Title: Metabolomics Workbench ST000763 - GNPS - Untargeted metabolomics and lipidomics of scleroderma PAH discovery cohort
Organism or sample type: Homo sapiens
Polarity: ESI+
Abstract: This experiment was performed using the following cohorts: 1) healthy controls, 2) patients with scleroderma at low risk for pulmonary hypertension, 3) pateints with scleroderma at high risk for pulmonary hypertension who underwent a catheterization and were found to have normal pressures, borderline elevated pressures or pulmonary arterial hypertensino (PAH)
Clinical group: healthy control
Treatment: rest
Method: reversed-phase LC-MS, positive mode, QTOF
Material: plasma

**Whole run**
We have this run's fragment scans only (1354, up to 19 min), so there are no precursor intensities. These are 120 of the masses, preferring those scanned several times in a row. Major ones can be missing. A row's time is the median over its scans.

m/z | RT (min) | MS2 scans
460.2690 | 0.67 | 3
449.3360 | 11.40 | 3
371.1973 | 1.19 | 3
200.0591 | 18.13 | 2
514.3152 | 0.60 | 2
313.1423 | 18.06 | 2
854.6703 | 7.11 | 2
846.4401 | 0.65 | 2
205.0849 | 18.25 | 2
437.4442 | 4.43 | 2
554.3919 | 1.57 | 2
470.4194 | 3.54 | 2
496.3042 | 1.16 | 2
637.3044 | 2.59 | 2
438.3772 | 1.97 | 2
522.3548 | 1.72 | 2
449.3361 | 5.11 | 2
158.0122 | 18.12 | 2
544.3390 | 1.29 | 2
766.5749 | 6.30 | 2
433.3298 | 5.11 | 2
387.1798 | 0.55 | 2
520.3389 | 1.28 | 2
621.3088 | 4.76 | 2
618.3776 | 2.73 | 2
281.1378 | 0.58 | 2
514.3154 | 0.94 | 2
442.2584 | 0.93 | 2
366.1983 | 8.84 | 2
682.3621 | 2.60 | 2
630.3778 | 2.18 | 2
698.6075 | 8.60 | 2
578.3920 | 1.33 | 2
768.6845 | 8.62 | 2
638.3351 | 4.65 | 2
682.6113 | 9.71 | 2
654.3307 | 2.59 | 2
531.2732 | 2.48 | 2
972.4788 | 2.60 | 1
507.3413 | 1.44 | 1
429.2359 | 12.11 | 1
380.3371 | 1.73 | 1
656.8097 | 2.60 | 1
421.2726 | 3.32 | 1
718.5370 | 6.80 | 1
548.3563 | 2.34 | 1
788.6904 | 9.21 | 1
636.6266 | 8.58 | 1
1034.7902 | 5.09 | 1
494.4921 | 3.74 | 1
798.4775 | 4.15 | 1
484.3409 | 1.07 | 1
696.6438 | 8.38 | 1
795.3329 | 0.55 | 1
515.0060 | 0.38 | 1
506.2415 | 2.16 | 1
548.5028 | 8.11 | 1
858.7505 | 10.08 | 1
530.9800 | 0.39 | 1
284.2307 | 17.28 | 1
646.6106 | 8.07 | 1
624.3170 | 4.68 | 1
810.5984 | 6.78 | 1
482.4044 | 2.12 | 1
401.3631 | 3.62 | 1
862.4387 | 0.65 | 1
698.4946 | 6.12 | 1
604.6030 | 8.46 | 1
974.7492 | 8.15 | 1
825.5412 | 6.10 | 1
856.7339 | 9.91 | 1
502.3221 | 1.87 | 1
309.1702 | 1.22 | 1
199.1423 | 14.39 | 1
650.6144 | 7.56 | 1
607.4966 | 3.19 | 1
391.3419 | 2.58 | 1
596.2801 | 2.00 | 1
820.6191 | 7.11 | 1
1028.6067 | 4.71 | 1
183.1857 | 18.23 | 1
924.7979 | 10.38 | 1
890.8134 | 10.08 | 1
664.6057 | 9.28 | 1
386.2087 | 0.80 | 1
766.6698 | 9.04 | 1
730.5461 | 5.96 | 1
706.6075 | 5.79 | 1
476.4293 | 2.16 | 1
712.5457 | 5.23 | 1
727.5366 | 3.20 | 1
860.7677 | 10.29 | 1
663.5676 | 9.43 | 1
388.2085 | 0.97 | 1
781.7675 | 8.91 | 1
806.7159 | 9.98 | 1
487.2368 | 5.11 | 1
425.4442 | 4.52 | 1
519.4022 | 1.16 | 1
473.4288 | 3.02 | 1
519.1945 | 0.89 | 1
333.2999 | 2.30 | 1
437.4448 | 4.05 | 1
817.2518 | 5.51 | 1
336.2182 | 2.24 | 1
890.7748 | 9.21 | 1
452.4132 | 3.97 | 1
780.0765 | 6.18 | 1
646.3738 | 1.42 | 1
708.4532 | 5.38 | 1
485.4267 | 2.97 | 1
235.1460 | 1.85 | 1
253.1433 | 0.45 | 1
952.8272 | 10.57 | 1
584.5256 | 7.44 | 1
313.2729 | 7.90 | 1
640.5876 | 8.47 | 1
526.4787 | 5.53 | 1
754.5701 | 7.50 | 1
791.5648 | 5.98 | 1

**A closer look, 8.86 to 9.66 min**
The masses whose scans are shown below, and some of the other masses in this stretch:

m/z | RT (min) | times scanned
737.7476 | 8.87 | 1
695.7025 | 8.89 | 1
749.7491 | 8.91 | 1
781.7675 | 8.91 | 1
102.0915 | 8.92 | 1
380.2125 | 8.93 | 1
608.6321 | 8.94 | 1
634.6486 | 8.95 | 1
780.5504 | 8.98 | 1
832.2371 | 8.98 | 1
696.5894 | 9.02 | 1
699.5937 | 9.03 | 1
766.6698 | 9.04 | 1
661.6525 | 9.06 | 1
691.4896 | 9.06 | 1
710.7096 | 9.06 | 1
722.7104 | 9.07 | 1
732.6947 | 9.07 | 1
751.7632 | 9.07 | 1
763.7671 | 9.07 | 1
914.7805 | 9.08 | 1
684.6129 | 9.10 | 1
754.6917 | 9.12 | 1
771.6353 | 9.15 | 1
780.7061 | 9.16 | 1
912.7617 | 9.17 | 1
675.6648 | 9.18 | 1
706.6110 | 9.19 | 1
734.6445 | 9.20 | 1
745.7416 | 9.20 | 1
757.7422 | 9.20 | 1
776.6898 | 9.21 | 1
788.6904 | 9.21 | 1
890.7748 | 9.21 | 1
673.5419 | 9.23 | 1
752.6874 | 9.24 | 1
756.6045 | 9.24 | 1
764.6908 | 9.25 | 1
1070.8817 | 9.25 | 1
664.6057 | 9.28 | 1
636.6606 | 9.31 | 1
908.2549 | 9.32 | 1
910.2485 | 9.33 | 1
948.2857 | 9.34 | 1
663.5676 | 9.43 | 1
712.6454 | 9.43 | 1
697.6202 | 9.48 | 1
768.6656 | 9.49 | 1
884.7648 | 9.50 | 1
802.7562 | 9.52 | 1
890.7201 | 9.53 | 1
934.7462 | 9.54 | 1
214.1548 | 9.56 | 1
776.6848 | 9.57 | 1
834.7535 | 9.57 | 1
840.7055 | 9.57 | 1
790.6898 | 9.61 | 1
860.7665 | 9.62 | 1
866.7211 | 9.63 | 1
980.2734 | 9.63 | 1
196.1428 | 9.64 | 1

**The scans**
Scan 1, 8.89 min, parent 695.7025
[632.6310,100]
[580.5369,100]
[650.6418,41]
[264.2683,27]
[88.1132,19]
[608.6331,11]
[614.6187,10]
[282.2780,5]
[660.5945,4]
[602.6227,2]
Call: Best ion formula, uncertain: C44H91N2O3+. (p = 0.69).
Assigned peaks: 88.1132 = C5H14N+; 264.2683 = C18H34N+; 282.2780 = C18H36NO+; 608.6331 = C40H82NO2+ (loss of C4H9NO); 632.6310 = C42H82NO2+; 650.6418 = C42H84NO3+ (loss of C2H7N)

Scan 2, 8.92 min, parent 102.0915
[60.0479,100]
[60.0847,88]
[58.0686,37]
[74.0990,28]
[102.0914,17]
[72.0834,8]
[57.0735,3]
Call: Best ion formula, uncertain: C5H12NO+.

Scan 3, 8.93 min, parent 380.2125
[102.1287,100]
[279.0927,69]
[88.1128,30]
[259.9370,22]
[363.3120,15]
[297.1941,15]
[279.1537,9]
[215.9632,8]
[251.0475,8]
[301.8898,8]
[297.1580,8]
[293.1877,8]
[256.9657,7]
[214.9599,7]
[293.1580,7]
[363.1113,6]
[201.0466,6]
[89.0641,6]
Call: Small ions: 102.1287 C6H16N+, 88.1128 C5H14N+.

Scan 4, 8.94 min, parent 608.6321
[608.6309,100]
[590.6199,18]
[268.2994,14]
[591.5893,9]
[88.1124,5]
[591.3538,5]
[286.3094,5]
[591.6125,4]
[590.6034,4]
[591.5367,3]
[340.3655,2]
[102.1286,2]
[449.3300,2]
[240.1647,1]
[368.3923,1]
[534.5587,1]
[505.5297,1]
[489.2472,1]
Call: Best ion formula, uncertain: C40H82NO2+. (p = 0.70).
Possible structures for C40H81NO2 [M+H]+ (probability): 0.07 N-[(2S,3R)-3-hydroxyoctadecan-2-yl]docosanamide, CCCCCCCCCCCCCCCCCCCCCC(=O)NC(C)C(O)CCCCCCCCCCCCCCC; 0.04 CCCCCCCCCCCCCCCCCCNC(=O)CCCCCCCCCCCCCCCCCCCCCO (in silico); 0.04 CCCCCCCCCCCCCCCCCCCCCC(=O)NCCCCCCCCCCCCCCCCCCO (in silico); 0.85 other
Assigned peaks: 88.1124 = C5H14N+; 102.1286 = C6H16N+; 268.2994 = C18H38N+; 286.3094 = C18H40NO+; 534.5587 = C36H72NO+ (loss of C4H10O); 590.6199 = C40H80NO+ (loss of H2O); 591.6125 = C40H79O2+ (loss of NH3); 608.6309 = C40H82NO2+ precursor

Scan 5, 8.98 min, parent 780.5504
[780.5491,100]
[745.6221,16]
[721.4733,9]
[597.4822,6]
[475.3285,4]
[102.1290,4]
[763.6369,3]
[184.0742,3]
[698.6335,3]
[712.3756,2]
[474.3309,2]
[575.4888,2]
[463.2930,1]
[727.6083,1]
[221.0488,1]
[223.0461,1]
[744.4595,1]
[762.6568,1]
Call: Best ion formula, uncertain: C42H80NNaO8P+. This spectrum alone may not be enough to confirm it.

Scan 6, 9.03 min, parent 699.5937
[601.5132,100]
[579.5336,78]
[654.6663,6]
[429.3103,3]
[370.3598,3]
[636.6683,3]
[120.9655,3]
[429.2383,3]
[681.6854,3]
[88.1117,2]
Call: Reads as inorganic or metal-containing ion. (p = 0.80)

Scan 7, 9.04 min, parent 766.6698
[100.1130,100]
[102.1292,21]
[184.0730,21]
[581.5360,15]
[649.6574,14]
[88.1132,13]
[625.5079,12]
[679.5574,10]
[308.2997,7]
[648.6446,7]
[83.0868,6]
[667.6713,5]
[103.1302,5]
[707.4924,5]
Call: Small ions: 100.1130 C6H14N+, 88.1132 C5H14N+, 83.0868 C6H11+.

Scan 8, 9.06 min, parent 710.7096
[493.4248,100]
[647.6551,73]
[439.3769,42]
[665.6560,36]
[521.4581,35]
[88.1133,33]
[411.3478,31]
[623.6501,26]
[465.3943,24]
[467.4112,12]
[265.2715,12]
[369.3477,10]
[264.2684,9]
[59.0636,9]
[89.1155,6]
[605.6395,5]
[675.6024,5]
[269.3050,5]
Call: Neutral losses: C2H7N to 665.6560. Small ions: 88.1133 C5H14N+.

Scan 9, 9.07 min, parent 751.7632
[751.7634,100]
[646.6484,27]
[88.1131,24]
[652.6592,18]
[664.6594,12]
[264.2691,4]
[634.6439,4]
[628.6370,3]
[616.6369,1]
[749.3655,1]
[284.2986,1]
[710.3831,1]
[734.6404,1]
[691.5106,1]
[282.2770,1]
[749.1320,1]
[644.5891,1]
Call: Small ions: 88.1131 C5H14N+. Candidate ion formulas, none certain: C48H99N2O3+, score 0.40.

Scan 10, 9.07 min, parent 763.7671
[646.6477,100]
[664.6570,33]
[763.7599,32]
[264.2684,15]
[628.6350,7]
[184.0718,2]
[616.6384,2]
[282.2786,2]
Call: Best ion formula, uncertain: C49H99N2O3+. This scan alone may not settle the call. (p = 0.72).
Assigned peaks: 264.2684 = C18H34N+; 646.6477 = C43H84NO2+; 664.6570 = C43H86NO3+ (loss of C6H13N); 763.7599 = C49H99N2O3+ precursor

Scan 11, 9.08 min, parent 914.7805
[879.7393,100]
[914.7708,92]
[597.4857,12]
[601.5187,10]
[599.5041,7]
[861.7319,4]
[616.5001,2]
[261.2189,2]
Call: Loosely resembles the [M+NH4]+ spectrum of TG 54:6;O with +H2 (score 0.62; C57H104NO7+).

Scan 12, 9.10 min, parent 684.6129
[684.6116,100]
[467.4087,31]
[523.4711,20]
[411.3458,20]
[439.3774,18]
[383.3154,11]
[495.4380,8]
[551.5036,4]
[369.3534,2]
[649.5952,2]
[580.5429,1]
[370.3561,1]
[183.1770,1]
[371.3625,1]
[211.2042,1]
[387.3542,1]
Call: Lipid: TG 38:0 (C41H78O6, [M+NH4]+).
Assigned peaks: 369.3534 = C27H45+; 383.3154 = C23H43O4+; 411.3458 = C25H47O4+; 439.3774 = C27H51O4+; 467.4087 = C29H55O4+; 495.4380 = C31H59O4+; 523.4711 = C33H63O4+; 551.5036 = C35H67O4+; 684.6116 = C41H82NO6+ precursor

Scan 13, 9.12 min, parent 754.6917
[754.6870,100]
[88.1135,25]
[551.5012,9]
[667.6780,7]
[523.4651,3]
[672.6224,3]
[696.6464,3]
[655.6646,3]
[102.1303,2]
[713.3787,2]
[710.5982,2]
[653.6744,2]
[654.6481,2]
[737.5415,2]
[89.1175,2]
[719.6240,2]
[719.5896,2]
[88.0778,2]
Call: Composition C46H92NO6+; not identified further. This scan alone may not settle the call.

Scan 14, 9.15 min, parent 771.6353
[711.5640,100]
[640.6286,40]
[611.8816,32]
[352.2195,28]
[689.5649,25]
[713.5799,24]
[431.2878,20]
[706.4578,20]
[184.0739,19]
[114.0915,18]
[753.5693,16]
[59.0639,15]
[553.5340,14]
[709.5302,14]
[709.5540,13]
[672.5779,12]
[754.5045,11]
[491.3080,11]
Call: Best ion formula, uncertain: C44H88N2O6P+.

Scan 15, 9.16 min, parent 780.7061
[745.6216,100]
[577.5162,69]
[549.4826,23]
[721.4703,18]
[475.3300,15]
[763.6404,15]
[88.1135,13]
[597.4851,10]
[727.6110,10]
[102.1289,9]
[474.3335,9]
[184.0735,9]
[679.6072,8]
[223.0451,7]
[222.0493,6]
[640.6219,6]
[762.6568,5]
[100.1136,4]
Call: Composition C48H94NO6+; not identified further. This scan alone may not settle the call.

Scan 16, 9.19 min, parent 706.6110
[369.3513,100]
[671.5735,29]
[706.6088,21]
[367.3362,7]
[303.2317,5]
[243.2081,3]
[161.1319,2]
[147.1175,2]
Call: [M+NH4]+ of CE 20:4;O, C47H76O3. (p = 0.99).
Assigned peaks: 303.2317 = C20H31O2+; 367.3362 = C27H43+; 369.3513 = C27H45+; 671.5735 = C47H75O2+ (loss of H2O + NH3); 706.6088 = C47H80NO3+ precursor

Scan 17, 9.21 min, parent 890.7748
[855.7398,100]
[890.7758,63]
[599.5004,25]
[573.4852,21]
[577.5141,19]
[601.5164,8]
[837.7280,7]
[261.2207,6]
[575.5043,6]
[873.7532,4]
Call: Likely formula C55H100O7 ([M+NH4]+, ion C55H104NO7+). (p = 0.99). Class: Glycerolipids.
Assigned peaks: 261.2207 = C18H29O+; 573.4852 = C37H65O4+; 575.5043 = C37H67O4+; 601.5164 = C39H69O4+; 837.7280 = C55H97O5+ (loss of 2 H2O + NH3); 855.7398 = C55H99O6+ (loss of H2O + NH3); 890.7758 = C55H104NO7+ precursor

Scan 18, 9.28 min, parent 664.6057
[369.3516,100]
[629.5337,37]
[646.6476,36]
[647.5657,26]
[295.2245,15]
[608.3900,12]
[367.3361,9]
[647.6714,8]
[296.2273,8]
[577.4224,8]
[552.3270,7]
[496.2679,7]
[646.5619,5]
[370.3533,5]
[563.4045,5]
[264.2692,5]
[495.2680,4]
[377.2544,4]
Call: Best ion formula, uncertain: C45H78NO2+. This scan alone may not settle the call.

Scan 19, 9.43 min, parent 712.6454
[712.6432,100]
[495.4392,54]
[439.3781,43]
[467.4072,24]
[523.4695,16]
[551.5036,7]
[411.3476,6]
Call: triacylglycerol; TG 40:0; C43H82O6; [M+NH4]+. Sum composition; the individual chains are not resolved.
Assigned peaks: 411.3476 = C25H47O4+; 439.3781 = C27H51O4+; 467.4072 = C29H55O4+; 495.4392 = C31H59O4+; 523.4695 = C33H63O4+; 551.5036 = C35H67O4+; 712.6432 = C43H86NO6+ precursor

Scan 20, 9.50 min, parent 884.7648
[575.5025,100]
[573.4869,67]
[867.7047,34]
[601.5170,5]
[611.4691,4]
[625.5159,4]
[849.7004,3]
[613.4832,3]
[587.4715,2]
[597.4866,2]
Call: [M+NH4]+ of TG 53:5, C56H98O6 (rule-based lipid annotation).
Assigned peaks: 573.4869 = C37H65O4+; 575.5025 = C37H67O4+; 601.5170 = C39H69O4+

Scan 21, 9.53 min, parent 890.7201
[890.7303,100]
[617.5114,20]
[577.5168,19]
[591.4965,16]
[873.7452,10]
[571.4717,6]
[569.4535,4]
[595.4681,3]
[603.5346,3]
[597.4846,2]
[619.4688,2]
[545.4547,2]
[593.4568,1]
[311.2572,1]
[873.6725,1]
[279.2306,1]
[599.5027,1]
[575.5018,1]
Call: Best ion formula, uncertain: C57H96NO6+.
Assigned peaks: 311.2572 = C19H35O3+; 545.4547 = C35H61O4+; 569.4535 = C37H61O4+; 571.4717 = C37H63O4+; 577.5168 = C37H69O4+; 591.4965 = C37H67O5+; 593.4568 = C39H61O4+; 597.4846 = C39H65O4+; 603.5346 = C39H71O4+; 617.5114 = C39H69O5+; 619.4688 = C41H63O4+; 890.7303 = C57H96NO6+ precursor

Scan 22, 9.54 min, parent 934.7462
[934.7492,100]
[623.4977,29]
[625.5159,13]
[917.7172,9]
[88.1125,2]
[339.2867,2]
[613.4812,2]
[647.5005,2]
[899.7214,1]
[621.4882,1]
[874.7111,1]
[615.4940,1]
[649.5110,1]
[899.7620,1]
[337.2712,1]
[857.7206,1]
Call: Best ion formula, uncertain: C59H100NO7+.

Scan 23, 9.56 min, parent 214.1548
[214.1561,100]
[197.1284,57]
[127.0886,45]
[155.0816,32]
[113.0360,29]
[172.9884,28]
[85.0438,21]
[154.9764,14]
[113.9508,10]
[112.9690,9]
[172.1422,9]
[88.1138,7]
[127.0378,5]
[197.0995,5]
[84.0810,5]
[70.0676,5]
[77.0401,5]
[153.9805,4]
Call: Best ion formula, uncertain: C10H20N3O2+. This spectrum alone may not be enough to confirm it.

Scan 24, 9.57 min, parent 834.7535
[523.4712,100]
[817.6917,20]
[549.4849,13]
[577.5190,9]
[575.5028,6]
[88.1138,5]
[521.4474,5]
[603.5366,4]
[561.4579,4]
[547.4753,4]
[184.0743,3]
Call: Best ion formula, uncertain: C52H100NO6+. (p = 0.63).
Assigned peaks: 523.4712 = C33H63O4+; 549.4849 = C35H65O4+; 575.5028 = C37H67O4+; 577.5190 = C37H69O4+; 603.5366 = C39H71O4+

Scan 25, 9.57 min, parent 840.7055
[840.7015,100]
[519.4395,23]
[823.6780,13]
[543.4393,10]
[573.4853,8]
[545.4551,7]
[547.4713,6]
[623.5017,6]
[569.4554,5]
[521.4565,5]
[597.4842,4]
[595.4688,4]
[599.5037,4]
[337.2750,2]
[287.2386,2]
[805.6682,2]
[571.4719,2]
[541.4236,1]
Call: Level 3: TG 50:6 | C53H90O6 | [M+NH4]+.
Assigned peaks: 287.2386 = C20H31O+; 337.2750 = C21H37O3+; 519.4395 = C33H59O4+; 521.4565 = C33H61O4+; 541.4236 = C35H57O4+; 543.4393 = C35H59O4+; 545.4551 = C35H61O4+; 547.4713 = C35H63O4+; 569.4554 = C37H61O4+; 571.4719 = C37H63O4+; 573.4853 = C37H65O4+; 595.4688 = C39H63O4+; 597.4842 = C39H65O4+; 599.5037 = C39H67O4+; 623.5017 = C41H67O4+; 805.6682 = C53H89O5+ (loss of H2O + NH3); 823.6780 = C53H91O6+ (loss of NH3); 840.7015 = C53H94NO6+ precursor

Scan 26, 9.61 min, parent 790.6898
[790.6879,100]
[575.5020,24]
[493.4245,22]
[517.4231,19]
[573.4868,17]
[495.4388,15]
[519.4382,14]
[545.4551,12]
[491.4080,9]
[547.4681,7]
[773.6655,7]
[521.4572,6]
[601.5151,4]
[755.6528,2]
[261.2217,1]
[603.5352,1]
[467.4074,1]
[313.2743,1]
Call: triacylglycerol; TG 46:3; C49H88O6; [M+NH4]+. Only the total of carbons and double bonds is known.
Assigned peaks: 261.2217 = C18H29O+; 491.4080 = C31H55O4+; 493.4245 = C31H57O4+; 495.4388 = C31H59O4+; 517.4231 = C33H57O4+; 519.4382 = C33H59O4+; 521.4572 = C33H61O4+; 545.4551 = C35H61O4+; 573.4868 = C37H65O4+; 575.5020 = C37H67O4+; 603.5352 = C39H71O4+; 755.6528 = C49H87O5+ (loss of H2O + NH3); 773.6655 = C49H89O6+ (loss of NH3); 790.6879 = C49H92NO6+ precursor

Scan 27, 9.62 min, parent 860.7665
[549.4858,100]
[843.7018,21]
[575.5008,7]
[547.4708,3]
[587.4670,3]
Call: Likely formula C54H98O6 ([M+NH4]+, ion C54H102NO6+). (p = 0.95). Class: Glycerolipids.
Assigned peaks: 549.4858 = C35H65O4+; 575.5008 = C37H67O4+

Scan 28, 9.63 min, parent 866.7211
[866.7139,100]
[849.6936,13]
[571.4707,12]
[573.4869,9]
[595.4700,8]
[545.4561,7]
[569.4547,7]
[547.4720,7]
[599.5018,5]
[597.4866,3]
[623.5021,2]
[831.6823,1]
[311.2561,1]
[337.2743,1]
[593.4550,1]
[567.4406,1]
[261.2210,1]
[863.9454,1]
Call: triacylglycerol; TG 52:7; C55H92O6; [M+NH4]+. Only the total of carbons and double bonds is known.
Assigned peaks: 261.2210 = C18H29O+; 337.2743 = C21H37O3+; 545.4561 = C35H61O4+; 547.4720 = C35H63O4+; 567.4406 = C37H59O4+; 569.4547 = C37H61O4+; 571.4707 = C37H63O4+; 573.4869 = C37H65O4+; 593.4550 = C39H61O4+; 595.4700 = C39H63O4+; 597.4866 = C39H65O4+; 599.5018 = C39H67O4+; 623.5021 = C41H67O4+; 831.6823 = C55H91O5+ (loss of H2O + NH3); 849.6936 = C55H93O6+ (loss of NH3)

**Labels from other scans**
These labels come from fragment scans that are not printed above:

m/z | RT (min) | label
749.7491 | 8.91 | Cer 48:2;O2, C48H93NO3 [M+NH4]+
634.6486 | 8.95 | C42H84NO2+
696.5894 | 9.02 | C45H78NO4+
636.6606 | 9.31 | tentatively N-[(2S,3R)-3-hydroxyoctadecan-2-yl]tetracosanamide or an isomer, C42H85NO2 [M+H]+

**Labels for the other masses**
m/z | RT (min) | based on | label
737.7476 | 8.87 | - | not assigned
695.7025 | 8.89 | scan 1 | tentatively C44H91N2O3+
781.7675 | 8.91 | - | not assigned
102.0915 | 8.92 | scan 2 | tentatively C5H12NO+
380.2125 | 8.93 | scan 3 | not assigned
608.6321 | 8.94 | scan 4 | tentatively C40H82NO2+
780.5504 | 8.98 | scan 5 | tentatively C42H80NNaO8P+
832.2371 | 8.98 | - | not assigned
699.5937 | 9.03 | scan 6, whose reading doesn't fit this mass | not assigned
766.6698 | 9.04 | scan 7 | not assigned
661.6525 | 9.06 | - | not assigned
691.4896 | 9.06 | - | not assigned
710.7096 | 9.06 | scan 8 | not assigned
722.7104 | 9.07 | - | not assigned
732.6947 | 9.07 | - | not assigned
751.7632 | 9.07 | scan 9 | not assigned
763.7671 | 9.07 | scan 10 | tentatively C49H99N2O3+
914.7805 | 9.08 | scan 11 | not assigned
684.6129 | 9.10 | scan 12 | TG 38:0, C41H78O6 [M+NH4]+
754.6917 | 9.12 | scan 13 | probably C46H92NO6+
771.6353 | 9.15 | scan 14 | tentatively C44H88N2O6P+
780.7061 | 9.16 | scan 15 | probably C48H94NO6+
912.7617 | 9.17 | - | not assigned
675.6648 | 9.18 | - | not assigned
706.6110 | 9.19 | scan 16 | CE 20:4;O, C47H76O3 [M+NH4]+
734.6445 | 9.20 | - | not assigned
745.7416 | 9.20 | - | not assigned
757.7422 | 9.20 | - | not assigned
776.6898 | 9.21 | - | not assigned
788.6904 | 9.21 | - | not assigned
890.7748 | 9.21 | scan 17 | probably C55H100O7 [M+NH4]+
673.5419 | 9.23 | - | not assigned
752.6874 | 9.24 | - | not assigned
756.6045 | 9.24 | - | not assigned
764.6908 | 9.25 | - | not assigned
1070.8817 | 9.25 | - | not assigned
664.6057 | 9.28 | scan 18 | tentatively C45H78NO2+
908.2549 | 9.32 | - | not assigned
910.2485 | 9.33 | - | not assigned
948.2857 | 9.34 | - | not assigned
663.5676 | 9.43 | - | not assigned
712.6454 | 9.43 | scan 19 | TG 40:0, C43H82O6 [M+NH4]+
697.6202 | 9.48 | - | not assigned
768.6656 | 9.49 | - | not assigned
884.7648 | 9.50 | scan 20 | TG 53:5, C56H98O6 [M+NH4]+
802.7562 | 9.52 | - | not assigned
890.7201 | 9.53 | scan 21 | tentatively C57H96NO6+
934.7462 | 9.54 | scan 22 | tentatively C59H100NO7+
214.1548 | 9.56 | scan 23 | tentatively C10H20N3O2+
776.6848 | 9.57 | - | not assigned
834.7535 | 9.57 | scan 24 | tentatively C52H100NO6+
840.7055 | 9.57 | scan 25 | TG 50:6, C53H90O6 [M+NH4]+
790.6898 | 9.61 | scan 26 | TG 46:3, C49H88O6 [M+NH4]+
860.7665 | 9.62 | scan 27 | probably C54H98O6 [M+NH4]+
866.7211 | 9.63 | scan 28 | TG 52:7, C55H92O6 [M+NH4]+
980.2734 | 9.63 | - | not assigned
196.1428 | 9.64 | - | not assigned